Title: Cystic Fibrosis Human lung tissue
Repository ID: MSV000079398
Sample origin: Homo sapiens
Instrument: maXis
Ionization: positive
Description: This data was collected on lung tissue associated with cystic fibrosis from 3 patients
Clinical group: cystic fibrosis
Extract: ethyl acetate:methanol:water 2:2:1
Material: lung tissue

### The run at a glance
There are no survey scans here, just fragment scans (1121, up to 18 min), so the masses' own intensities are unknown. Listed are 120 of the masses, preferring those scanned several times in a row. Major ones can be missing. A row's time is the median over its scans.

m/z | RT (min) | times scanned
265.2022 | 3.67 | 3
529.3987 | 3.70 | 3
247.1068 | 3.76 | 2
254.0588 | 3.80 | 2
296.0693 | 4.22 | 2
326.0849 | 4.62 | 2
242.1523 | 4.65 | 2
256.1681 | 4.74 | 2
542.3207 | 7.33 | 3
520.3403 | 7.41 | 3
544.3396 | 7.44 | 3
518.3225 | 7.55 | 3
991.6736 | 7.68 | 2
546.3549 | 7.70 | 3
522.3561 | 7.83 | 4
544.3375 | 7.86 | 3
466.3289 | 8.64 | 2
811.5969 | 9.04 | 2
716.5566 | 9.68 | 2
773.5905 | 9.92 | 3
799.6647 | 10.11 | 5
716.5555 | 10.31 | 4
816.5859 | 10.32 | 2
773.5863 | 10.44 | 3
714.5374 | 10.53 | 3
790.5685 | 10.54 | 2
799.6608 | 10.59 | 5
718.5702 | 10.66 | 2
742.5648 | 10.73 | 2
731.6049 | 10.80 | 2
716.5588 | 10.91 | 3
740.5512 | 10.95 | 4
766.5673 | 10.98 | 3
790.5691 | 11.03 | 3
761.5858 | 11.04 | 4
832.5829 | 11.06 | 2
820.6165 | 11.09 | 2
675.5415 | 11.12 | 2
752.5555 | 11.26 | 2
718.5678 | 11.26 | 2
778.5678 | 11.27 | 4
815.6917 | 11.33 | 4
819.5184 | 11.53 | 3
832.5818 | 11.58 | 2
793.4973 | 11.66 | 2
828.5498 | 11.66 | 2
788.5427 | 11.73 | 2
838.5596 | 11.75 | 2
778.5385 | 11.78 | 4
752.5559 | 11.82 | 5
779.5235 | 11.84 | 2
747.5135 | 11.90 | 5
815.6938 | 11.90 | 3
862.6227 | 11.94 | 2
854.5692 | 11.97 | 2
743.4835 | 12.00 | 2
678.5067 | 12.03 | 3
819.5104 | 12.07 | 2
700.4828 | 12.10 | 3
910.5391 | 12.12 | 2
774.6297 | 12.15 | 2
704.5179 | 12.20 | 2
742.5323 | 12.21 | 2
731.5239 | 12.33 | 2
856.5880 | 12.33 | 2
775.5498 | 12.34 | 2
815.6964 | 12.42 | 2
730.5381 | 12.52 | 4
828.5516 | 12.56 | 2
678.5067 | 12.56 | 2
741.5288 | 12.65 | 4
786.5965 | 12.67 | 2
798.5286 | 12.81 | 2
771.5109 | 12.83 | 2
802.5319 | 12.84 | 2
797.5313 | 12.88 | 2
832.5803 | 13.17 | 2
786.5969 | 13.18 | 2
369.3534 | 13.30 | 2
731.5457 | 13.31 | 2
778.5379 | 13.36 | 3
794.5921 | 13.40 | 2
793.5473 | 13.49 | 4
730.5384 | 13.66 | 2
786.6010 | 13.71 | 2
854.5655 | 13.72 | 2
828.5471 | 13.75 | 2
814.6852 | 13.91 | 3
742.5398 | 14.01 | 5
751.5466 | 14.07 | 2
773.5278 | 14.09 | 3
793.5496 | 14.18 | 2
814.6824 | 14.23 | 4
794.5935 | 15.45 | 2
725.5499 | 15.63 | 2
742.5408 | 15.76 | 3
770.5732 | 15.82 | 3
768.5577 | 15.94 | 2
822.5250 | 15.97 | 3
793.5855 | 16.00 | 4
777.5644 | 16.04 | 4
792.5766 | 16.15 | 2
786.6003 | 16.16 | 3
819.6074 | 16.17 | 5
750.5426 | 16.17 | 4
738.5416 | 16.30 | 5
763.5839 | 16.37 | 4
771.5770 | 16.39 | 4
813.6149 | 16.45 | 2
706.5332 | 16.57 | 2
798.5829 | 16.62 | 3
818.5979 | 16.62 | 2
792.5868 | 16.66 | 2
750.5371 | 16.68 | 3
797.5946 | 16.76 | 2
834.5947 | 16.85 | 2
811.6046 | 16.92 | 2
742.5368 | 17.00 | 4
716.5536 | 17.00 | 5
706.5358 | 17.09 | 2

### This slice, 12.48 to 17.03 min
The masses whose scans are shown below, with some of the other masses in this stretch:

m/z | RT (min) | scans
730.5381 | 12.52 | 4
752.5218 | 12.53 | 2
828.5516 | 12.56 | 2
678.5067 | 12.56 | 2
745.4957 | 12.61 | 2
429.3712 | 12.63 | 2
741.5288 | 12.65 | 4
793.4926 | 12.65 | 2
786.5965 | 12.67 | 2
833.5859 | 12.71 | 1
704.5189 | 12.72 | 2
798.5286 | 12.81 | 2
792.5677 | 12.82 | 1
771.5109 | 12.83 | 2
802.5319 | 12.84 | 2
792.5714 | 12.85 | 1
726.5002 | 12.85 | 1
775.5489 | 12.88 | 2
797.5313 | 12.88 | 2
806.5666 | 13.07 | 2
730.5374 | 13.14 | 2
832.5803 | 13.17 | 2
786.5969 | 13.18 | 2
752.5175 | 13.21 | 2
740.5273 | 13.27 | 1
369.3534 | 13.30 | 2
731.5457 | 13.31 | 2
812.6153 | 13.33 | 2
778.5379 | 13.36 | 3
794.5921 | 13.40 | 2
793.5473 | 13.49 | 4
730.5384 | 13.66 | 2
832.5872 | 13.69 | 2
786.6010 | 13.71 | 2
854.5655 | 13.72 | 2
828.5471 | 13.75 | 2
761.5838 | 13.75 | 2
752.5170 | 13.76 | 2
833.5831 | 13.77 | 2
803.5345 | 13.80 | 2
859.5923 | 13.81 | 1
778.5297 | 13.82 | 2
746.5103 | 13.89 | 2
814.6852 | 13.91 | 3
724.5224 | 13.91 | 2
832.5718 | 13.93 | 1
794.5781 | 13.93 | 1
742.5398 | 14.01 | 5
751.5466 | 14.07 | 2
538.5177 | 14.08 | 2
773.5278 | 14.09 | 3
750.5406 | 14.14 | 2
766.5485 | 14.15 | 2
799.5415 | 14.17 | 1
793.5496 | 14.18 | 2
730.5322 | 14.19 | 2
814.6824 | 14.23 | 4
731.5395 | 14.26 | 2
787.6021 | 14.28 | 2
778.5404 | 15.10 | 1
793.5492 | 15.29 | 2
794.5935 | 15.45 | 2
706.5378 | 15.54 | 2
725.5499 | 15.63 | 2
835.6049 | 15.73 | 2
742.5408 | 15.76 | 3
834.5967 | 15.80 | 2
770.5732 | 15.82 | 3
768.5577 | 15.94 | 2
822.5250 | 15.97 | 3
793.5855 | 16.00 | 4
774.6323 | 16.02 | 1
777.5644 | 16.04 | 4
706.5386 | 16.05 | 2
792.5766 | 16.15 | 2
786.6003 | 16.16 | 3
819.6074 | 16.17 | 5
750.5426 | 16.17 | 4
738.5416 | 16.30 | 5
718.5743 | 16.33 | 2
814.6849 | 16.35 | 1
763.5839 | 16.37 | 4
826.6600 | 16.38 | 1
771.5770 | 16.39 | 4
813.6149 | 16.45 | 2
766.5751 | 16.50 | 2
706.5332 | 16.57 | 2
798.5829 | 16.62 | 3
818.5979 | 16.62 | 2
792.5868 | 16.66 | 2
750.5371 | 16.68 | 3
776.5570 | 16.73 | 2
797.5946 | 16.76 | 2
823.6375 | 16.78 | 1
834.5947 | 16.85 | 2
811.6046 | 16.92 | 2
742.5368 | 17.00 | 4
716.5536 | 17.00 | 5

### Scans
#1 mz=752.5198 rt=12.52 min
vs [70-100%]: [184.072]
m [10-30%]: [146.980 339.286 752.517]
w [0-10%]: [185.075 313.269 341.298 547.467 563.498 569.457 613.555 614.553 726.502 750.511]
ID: Ion formula probably C40H76NNaO8P+. Confidence 0.73. Class: Glycerophospholipids.
Annotated peaks: 569.457: C37H61O4+; 613.555: C39H74NaO3+

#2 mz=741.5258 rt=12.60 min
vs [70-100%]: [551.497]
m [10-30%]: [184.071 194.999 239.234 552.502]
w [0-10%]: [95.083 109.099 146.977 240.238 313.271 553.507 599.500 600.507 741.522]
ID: Ion formula probably C41H75NO8P+. What was isolated is the M+1 isotope of that ion. Confidence 0.51.

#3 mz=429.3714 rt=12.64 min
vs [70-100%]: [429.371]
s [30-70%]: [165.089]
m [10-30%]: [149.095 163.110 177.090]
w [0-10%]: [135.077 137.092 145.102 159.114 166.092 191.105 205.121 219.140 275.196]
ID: The ion is C29H49O2+. This scan alone may not settle the call. Confidence 0.94.
Annotated peaks: 149.095: C10H13O+; 163.110: C11H15O+; 165.089: C10H13O2+; 177.090: C11H13O2+; 191.105: C12H15O2+; 205.121: C13H17O2+; 429.371: C29H49O2+ precursor

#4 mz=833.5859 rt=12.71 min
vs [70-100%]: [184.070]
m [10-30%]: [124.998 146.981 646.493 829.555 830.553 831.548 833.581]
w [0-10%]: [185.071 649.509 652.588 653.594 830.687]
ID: Ion formula probably C48H83NO8P+. What was isolated is the M+1 isotope of that ion.

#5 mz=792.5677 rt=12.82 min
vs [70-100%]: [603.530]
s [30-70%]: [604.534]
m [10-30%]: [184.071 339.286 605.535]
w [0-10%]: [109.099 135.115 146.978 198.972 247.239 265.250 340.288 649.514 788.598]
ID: C42H83NO10P+; most likely C42H79O10P as [M+NH4]+. No structure assigned. Confidence 0.79. Class: Glycerophospholipids. This scan alone may not settle the call.
Annotated peaks: 109.099: C8H13+; 135.115: C10H15+; 265.250: C18H33O+; 339.286: C21H39O3+; 603.530: C39H71O4+; 649.514: C36H74O7P+

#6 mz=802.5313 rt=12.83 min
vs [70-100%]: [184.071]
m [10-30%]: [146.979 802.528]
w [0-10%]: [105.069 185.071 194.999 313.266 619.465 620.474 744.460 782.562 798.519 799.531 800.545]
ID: Ion formula probably C44H78NNaO8P+. Confidence 0.87. Class: Glycerophospholipids. This scan alone may not settle the call.

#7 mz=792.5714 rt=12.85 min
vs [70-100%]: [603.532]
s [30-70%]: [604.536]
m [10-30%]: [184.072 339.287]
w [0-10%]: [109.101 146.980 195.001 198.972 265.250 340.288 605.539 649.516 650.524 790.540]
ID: The ion is C42H83NO10P+. Confidence 0.90. Class: Glycerophospholipids. This scan alone may not settle the call.
Annotated peaks: 265.250: C18H33O+; 339.287: C21H39O3+; 603.532: C39H71O4+; 649.516: C36H74O7P+

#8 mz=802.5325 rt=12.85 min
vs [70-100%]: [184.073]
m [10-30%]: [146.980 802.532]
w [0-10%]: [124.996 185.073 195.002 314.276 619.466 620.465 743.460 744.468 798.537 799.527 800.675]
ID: Ion formula probably C44H78NNaO8P+. Confidence 0.89. Class: Glycerophospholipids. This scan alone may not settle the call.
Annotated peaks: 195.002: C3H9NaO6P+; 802.532: C44H78NNaO8P+ precursor

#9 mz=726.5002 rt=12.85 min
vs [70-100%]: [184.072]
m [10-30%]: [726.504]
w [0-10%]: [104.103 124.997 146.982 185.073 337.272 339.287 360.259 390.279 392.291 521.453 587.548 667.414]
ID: Likely the lipid PC 32:4 (C40H72NO8P, [M+H]+). Confidence 0.74.

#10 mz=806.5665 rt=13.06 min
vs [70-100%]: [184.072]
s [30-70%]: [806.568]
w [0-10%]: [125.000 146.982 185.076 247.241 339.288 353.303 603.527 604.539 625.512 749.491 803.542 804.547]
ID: C46H81NO8P+; most likely C46H80NO8P as [M+H]+. No structure assigned. Confidence 0.90. Class: Glycerophospholipids.

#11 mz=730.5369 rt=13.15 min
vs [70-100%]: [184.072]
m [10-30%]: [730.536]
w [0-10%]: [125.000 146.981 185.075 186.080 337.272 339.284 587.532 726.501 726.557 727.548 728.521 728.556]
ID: Fragments are those of a phosphatidylcholine. Mass fits PC 32:2, C40H76NO8P, as [M+H]+. Only the total of carbons and double bonds is known.

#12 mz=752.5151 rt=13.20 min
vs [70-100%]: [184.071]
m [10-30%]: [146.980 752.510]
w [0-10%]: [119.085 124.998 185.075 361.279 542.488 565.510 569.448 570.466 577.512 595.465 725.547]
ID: Elutes with scan 11, and the two masses fit one molecule, C40H76NO8P, as [M+H]+ there and [M+Na]+ here. From this scan alone: A weak lead: PC 34:5, C42H74NO8P, [M+H]+. This scan alone may not settle the call. Confidence 0.60.

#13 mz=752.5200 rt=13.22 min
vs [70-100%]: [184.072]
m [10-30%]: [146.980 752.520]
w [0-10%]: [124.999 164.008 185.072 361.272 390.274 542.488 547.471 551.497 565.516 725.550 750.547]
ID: Elutes with scan 11, and together they fit one molecule, C40H76NO8P, as [M+H]+ there and [M+Na]+ here. From this scan alone: C42H75NO8P+; most likely C42H74NO8P as [M+H]+. No structure assigned. Confidence 0.77. Class: Glycerophospholipids. This scan alone may not settle the call.

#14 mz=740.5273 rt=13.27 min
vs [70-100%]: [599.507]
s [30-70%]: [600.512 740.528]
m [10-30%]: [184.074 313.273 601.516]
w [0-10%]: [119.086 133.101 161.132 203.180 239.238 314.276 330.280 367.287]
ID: Losses from the precursor: C2H8NO4P to 599.507. Tentative formulas, best first: C41H74NO10+ 0.26.

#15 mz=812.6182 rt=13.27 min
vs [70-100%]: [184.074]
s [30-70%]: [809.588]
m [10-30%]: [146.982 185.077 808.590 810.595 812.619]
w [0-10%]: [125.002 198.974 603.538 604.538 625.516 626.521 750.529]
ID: C46H87NO8P+; most likely C46H86NO8P as [M+H]+. No structure assigned.

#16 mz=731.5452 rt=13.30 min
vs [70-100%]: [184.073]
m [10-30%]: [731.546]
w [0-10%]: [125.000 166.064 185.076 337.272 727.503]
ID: Ion formula probably C40H77NO8P+. What was isolated is the M+1 isotope of that ion. Confidence 0.58.

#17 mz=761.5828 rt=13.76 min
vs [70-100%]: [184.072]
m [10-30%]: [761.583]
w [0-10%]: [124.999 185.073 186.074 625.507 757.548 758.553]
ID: A weak lead: PC 34:1, C42H82NO8P, [M+H]+. What was isolated is the M+1 isotope of that ion. Confidence 0.65.

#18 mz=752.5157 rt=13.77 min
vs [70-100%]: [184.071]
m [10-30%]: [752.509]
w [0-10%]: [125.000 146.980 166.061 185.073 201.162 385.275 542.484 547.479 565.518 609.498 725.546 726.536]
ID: C42H75NO8P+; most likely C42H74NO8P as [M+H]+. No structure assigned. Confidence 0.84. Class: Glycerophospholipids.

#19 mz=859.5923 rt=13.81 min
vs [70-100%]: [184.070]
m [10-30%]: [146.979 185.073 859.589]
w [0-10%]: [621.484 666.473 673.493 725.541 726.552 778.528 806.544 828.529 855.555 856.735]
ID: Ion formula probably C49H84N2O8P+. Another ion of the same compound would help confirm this.

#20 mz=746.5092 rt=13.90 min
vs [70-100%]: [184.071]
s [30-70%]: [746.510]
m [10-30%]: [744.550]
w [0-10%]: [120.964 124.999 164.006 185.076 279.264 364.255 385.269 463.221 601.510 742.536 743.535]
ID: Ion formula probably C43H73NO7P+. This scan alone may not settle the call. Confidence 0.72.
Annotated peaks: 463.221: C25H36O6P+; 746.510: C43H73NO7P+ precursor

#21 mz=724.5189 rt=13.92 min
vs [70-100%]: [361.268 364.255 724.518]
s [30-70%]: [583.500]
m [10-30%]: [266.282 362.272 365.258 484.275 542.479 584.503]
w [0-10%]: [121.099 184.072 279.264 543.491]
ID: The ion is C41H75NO7P+.

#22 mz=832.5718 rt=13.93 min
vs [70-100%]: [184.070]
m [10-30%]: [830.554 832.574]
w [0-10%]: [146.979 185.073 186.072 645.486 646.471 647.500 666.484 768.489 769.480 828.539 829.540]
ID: Ion formula probably C46H82NNaO8P+. What was isolated is the M+2 isotope of that ion. Confidence 0.62.

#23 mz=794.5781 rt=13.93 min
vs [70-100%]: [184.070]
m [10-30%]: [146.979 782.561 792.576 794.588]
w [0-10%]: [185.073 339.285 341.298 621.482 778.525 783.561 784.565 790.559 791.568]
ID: Ion formula probably C44H81N3O7P+. Another ion of the same compound would help confirm this. Confidence 0.59.

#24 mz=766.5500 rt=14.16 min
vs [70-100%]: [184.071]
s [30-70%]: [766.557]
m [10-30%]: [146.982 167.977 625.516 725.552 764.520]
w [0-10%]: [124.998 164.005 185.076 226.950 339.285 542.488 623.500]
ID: Ion formula probably C40H81NO10P+. This scan alone may not settle the call. Confidence 0.78.
Annotated peaks: 623.500: C34H72O7P+; 625.516: C34H74O7P+; 766.557: C40H81NO10P+ precursor

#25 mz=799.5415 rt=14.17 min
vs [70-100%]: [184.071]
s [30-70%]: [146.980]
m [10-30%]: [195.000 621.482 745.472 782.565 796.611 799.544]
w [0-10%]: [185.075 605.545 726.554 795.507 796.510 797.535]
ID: Ion formula probably C44H77N2NaO7P+. Another ion of the same compound would help confirm this. Confidence 0.59.

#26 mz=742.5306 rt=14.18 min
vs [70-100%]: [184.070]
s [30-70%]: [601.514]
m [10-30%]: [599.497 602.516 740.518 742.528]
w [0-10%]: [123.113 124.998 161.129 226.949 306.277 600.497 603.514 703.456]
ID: The ion is C41H77NO8P+.

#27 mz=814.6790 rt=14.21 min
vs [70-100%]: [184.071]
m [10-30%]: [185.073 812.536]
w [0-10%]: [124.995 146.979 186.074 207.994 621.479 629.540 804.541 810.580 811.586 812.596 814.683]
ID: A weak lead: SM 42:2;O2, C47H93N2O6P, [M+H]+. What was isolated is the M+1 isotope of that ion. Confidence 0.67.

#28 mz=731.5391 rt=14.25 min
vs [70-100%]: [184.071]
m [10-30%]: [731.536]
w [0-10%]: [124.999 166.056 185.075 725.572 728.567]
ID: Likely the lipid PC 32:2 (C40H76NO8P, [M+H]+). What was isolated is the M+1 isotope of that ion. Confidence 0.80.

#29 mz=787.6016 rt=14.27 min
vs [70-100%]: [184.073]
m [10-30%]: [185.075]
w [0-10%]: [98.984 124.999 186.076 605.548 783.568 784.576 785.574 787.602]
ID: The ion is C44H85NO8P+. Confidence 0.92. Class: Glycerophospholipids. What was isolated is the M+1 isotope of that ion.

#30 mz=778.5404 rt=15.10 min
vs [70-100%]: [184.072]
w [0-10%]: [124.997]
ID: C44H77NO8P+; most likely C44H76NO8P as [M+H]+. No structure assigned. This scan alone may not settle the call. Confidence 0.75.

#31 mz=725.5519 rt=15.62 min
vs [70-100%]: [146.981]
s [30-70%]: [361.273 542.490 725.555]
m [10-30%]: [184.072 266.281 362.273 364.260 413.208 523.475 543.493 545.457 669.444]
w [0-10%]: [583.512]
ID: Not annotated.

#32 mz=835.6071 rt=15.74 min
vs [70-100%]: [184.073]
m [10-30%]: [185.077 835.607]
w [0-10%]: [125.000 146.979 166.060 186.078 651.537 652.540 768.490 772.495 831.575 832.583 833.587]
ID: A weak lead: PC 40:6, C48H84NO8P, [M+H]+. What was isolated is the M+1 isotope of that ion. Confidence 0.68.

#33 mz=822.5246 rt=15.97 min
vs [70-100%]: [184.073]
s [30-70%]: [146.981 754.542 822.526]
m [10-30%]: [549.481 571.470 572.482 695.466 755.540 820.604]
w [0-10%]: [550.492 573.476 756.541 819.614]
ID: C45H77NO10P+; most likely C45H76NO10P as [M+H]+. No structure assigned. Confidence 0.90. Class: Glycerophospholipids. This scan alone may not settle the call.
Annotated peaks: 571.470: C37H63O4+; 822.526: C45H77NO10P+ precursor

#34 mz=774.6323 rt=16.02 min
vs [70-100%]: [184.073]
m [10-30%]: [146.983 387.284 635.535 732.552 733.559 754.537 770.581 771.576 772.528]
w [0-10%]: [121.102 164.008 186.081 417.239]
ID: Likely the lipid PC O-36:1 (C44H88NO7P, [M+H]+). Confidence 0.86.
Annotated peaks: 121.102: C9H13+; 387.284: C25H39O3+; 635.535: C36H76O6P+

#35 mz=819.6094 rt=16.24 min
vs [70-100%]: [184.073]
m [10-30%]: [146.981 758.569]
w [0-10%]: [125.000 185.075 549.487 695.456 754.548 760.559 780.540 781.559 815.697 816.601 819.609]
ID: A weak lead: PC O-40:7, C48H84NO7P, [M+H]+. What was isolated is the M+1 isotope of that ion. Confidence 0.60.

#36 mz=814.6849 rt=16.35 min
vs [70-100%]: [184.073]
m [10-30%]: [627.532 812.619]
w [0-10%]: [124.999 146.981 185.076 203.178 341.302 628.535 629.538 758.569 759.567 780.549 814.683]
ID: A weak lead: SM 42:2;O2, C47H93N2O6P, [M+H]+. What was isolated is the M+1 isotope of that ion. Confidence 0.70.

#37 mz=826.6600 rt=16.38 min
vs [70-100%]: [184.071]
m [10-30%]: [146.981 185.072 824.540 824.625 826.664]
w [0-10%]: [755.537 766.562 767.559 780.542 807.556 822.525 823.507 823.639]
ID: A weak lead: PC O-40:3, C48H92NO7P, [M+H]+. This scan alone may not settle the call. Confidence 0.67.

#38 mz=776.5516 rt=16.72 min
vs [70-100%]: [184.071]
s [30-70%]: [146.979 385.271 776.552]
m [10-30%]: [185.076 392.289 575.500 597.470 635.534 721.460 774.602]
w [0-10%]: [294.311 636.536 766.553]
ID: The ion is C45H79NO7P+. Confidence 0.94. Class: Glycerophospholipids. This scan alone may not settle the call.
Annotated peaks: 392.289: C20H43NO4P+; 575.500: C37H67O4+; 776.552: C45H79NO7P+ precursor

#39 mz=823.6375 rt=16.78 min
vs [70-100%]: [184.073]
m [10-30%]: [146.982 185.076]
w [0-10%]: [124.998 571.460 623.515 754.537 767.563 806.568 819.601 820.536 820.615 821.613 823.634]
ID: Likely the lipid PC O-40:5 (C48H88NO7P, [M+H]+). What was isolated is the M+1 isotope of that ion. Confidence 0.73.

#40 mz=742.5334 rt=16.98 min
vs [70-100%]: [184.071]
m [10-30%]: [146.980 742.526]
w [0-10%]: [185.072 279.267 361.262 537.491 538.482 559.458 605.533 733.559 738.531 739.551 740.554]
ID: Ion formula probably C41H77NO8P+.

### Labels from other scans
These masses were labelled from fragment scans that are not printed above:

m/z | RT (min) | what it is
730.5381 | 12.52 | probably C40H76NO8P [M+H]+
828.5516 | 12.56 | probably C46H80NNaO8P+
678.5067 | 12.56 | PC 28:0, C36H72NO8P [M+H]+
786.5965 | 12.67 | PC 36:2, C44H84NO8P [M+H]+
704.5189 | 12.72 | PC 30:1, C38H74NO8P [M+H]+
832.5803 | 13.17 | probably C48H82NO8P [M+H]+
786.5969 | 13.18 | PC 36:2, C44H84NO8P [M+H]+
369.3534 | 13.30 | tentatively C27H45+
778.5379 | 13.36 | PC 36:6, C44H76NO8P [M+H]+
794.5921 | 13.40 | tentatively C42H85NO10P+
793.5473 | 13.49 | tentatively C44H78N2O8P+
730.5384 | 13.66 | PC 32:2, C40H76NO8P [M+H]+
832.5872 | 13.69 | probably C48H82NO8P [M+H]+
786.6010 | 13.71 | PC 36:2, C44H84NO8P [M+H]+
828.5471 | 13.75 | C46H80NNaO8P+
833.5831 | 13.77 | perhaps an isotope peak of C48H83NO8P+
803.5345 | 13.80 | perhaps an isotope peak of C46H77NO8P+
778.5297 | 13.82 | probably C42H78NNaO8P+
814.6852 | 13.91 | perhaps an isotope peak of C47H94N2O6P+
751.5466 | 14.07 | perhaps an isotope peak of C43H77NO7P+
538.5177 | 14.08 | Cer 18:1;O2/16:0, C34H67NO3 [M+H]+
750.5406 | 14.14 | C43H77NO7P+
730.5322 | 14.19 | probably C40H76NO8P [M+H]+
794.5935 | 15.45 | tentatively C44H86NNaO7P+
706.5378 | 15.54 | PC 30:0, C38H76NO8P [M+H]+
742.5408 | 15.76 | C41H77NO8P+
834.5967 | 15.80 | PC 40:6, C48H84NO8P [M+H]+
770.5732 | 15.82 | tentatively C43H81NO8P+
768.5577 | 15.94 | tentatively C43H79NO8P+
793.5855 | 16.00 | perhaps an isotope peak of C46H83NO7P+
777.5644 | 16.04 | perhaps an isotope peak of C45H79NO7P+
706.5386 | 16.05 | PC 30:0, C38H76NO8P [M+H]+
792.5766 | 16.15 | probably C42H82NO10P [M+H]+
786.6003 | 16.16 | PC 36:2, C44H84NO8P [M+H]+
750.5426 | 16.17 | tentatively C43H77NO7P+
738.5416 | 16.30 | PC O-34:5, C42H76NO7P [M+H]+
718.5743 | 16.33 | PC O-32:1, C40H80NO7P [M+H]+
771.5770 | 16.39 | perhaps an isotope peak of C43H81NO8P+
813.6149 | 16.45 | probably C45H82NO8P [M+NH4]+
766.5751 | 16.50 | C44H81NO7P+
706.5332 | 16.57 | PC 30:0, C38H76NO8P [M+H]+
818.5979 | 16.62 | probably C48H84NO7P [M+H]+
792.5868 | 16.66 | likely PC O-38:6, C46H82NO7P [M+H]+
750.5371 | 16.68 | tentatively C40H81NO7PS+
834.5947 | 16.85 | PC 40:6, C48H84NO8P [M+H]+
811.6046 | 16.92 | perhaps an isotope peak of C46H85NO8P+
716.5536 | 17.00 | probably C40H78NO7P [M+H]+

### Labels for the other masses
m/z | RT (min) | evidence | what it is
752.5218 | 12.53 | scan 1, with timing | probably [M+Na]+ of the molecule that gives 730.5381 (C40H76NO8P)
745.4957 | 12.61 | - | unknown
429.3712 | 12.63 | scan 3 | probably C29H49O2+
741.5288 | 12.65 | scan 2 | perhaps an isotope peak of C41H75NO8P+
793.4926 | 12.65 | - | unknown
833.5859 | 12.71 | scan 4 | perhaps an isotope peak of C48H83NO8P+
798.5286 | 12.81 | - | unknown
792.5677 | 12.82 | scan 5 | probably C42H79O10P [M+NH4]+
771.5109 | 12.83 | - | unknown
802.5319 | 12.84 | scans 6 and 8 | tentatively C44H78NNaO8P+
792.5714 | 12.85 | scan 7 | probably C42H83NO10P+
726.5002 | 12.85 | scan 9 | likely PC 32:4, C40H72NO8P [M+H]+
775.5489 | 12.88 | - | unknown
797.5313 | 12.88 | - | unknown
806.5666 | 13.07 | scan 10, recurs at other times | probably C46H80NO8P [M+H]+ (perhaps background, or a peak's tail)
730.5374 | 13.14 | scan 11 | PC 32:2, C40H76NO8P [M+H]+
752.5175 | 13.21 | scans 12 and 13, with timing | tentatively PC 34:5, C42H74NO8P [M+H]+, though it may just be [M+Na]+ of the molecule that gives 730.5374 (PC 32:2)
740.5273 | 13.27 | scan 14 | unknown
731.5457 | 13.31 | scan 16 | perhaps an isotope peak of C40H77NO8P+
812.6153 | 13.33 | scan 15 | probably C46H86NO8P [M+H]+
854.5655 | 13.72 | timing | probably [M+Na]+ of the molecule that gives 832.5872 (C48H82NO8P)
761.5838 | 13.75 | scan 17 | perhaps an isotope peak of C42H83NO8P+
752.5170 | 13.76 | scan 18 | probably C42H74NO8P [M+H]+
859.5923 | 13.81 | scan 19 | tentatively C49H84N2O8P+
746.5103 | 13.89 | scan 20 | tentatively C43H73NO7P+
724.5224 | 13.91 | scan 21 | probably C41H75NO7P+
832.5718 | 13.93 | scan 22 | perhaps an isotope peak of C46H82NNaO8P+
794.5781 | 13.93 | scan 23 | tentatively C44H81N3O7P+
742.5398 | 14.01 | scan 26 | probably C41H77NO8P+
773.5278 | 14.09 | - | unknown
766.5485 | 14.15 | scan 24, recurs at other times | tentatively C40H81NO10P+ (perhaps background, or a peak's tail)
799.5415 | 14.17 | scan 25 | tentatively C44H77N2NaO7P+
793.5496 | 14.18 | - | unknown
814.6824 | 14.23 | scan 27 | perhaps an isotope peak of C47H94N2O6P+
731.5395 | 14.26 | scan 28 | perhaps an isotope peak of C40H77NO8P+
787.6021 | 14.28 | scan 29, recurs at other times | perhaps an isotope peak of C44H85NO8P+ (perhaps background, or a peak's tail)
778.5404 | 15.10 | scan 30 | probably C44H76NO8P [M+H]+
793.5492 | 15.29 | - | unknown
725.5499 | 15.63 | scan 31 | unknown
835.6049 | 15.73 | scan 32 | perhaps an isotope peak of C48H85NO8P+
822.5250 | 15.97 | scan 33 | probably C45H76NO10P [M+H]+
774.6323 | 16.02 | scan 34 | likely PC O-36:1, C44H88NO7P [M+H]+
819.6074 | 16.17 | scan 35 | perhaps an isotope peak of C48H85NO7P+
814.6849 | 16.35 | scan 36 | perhaps an isotope peak of C47H94N2O6P+
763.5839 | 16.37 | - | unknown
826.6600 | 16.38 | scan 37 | tentatively PC O-40:3, C48H92NO7P [M+H]+
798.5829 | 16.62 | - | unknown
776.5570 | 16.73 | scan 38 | probably C45H79NO7P+
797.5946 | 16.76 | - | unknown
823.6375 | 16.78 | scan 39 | perhaps an isotope peak of C48H89NO7P+
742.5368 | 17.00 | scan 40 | tentatively C41H77NO8P+

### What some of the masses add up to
- At 12.52 min, 2 masses probably come from one molecule, C40H76NO8P: 730.5381 [M+H]+ and 752.5218 [M+Na]+.
- At 13.69 min, 2 masses probably come from one molecule, C48H82NO8P: 832.5872 [M+H]+ and 854.5655 [M+Na]+.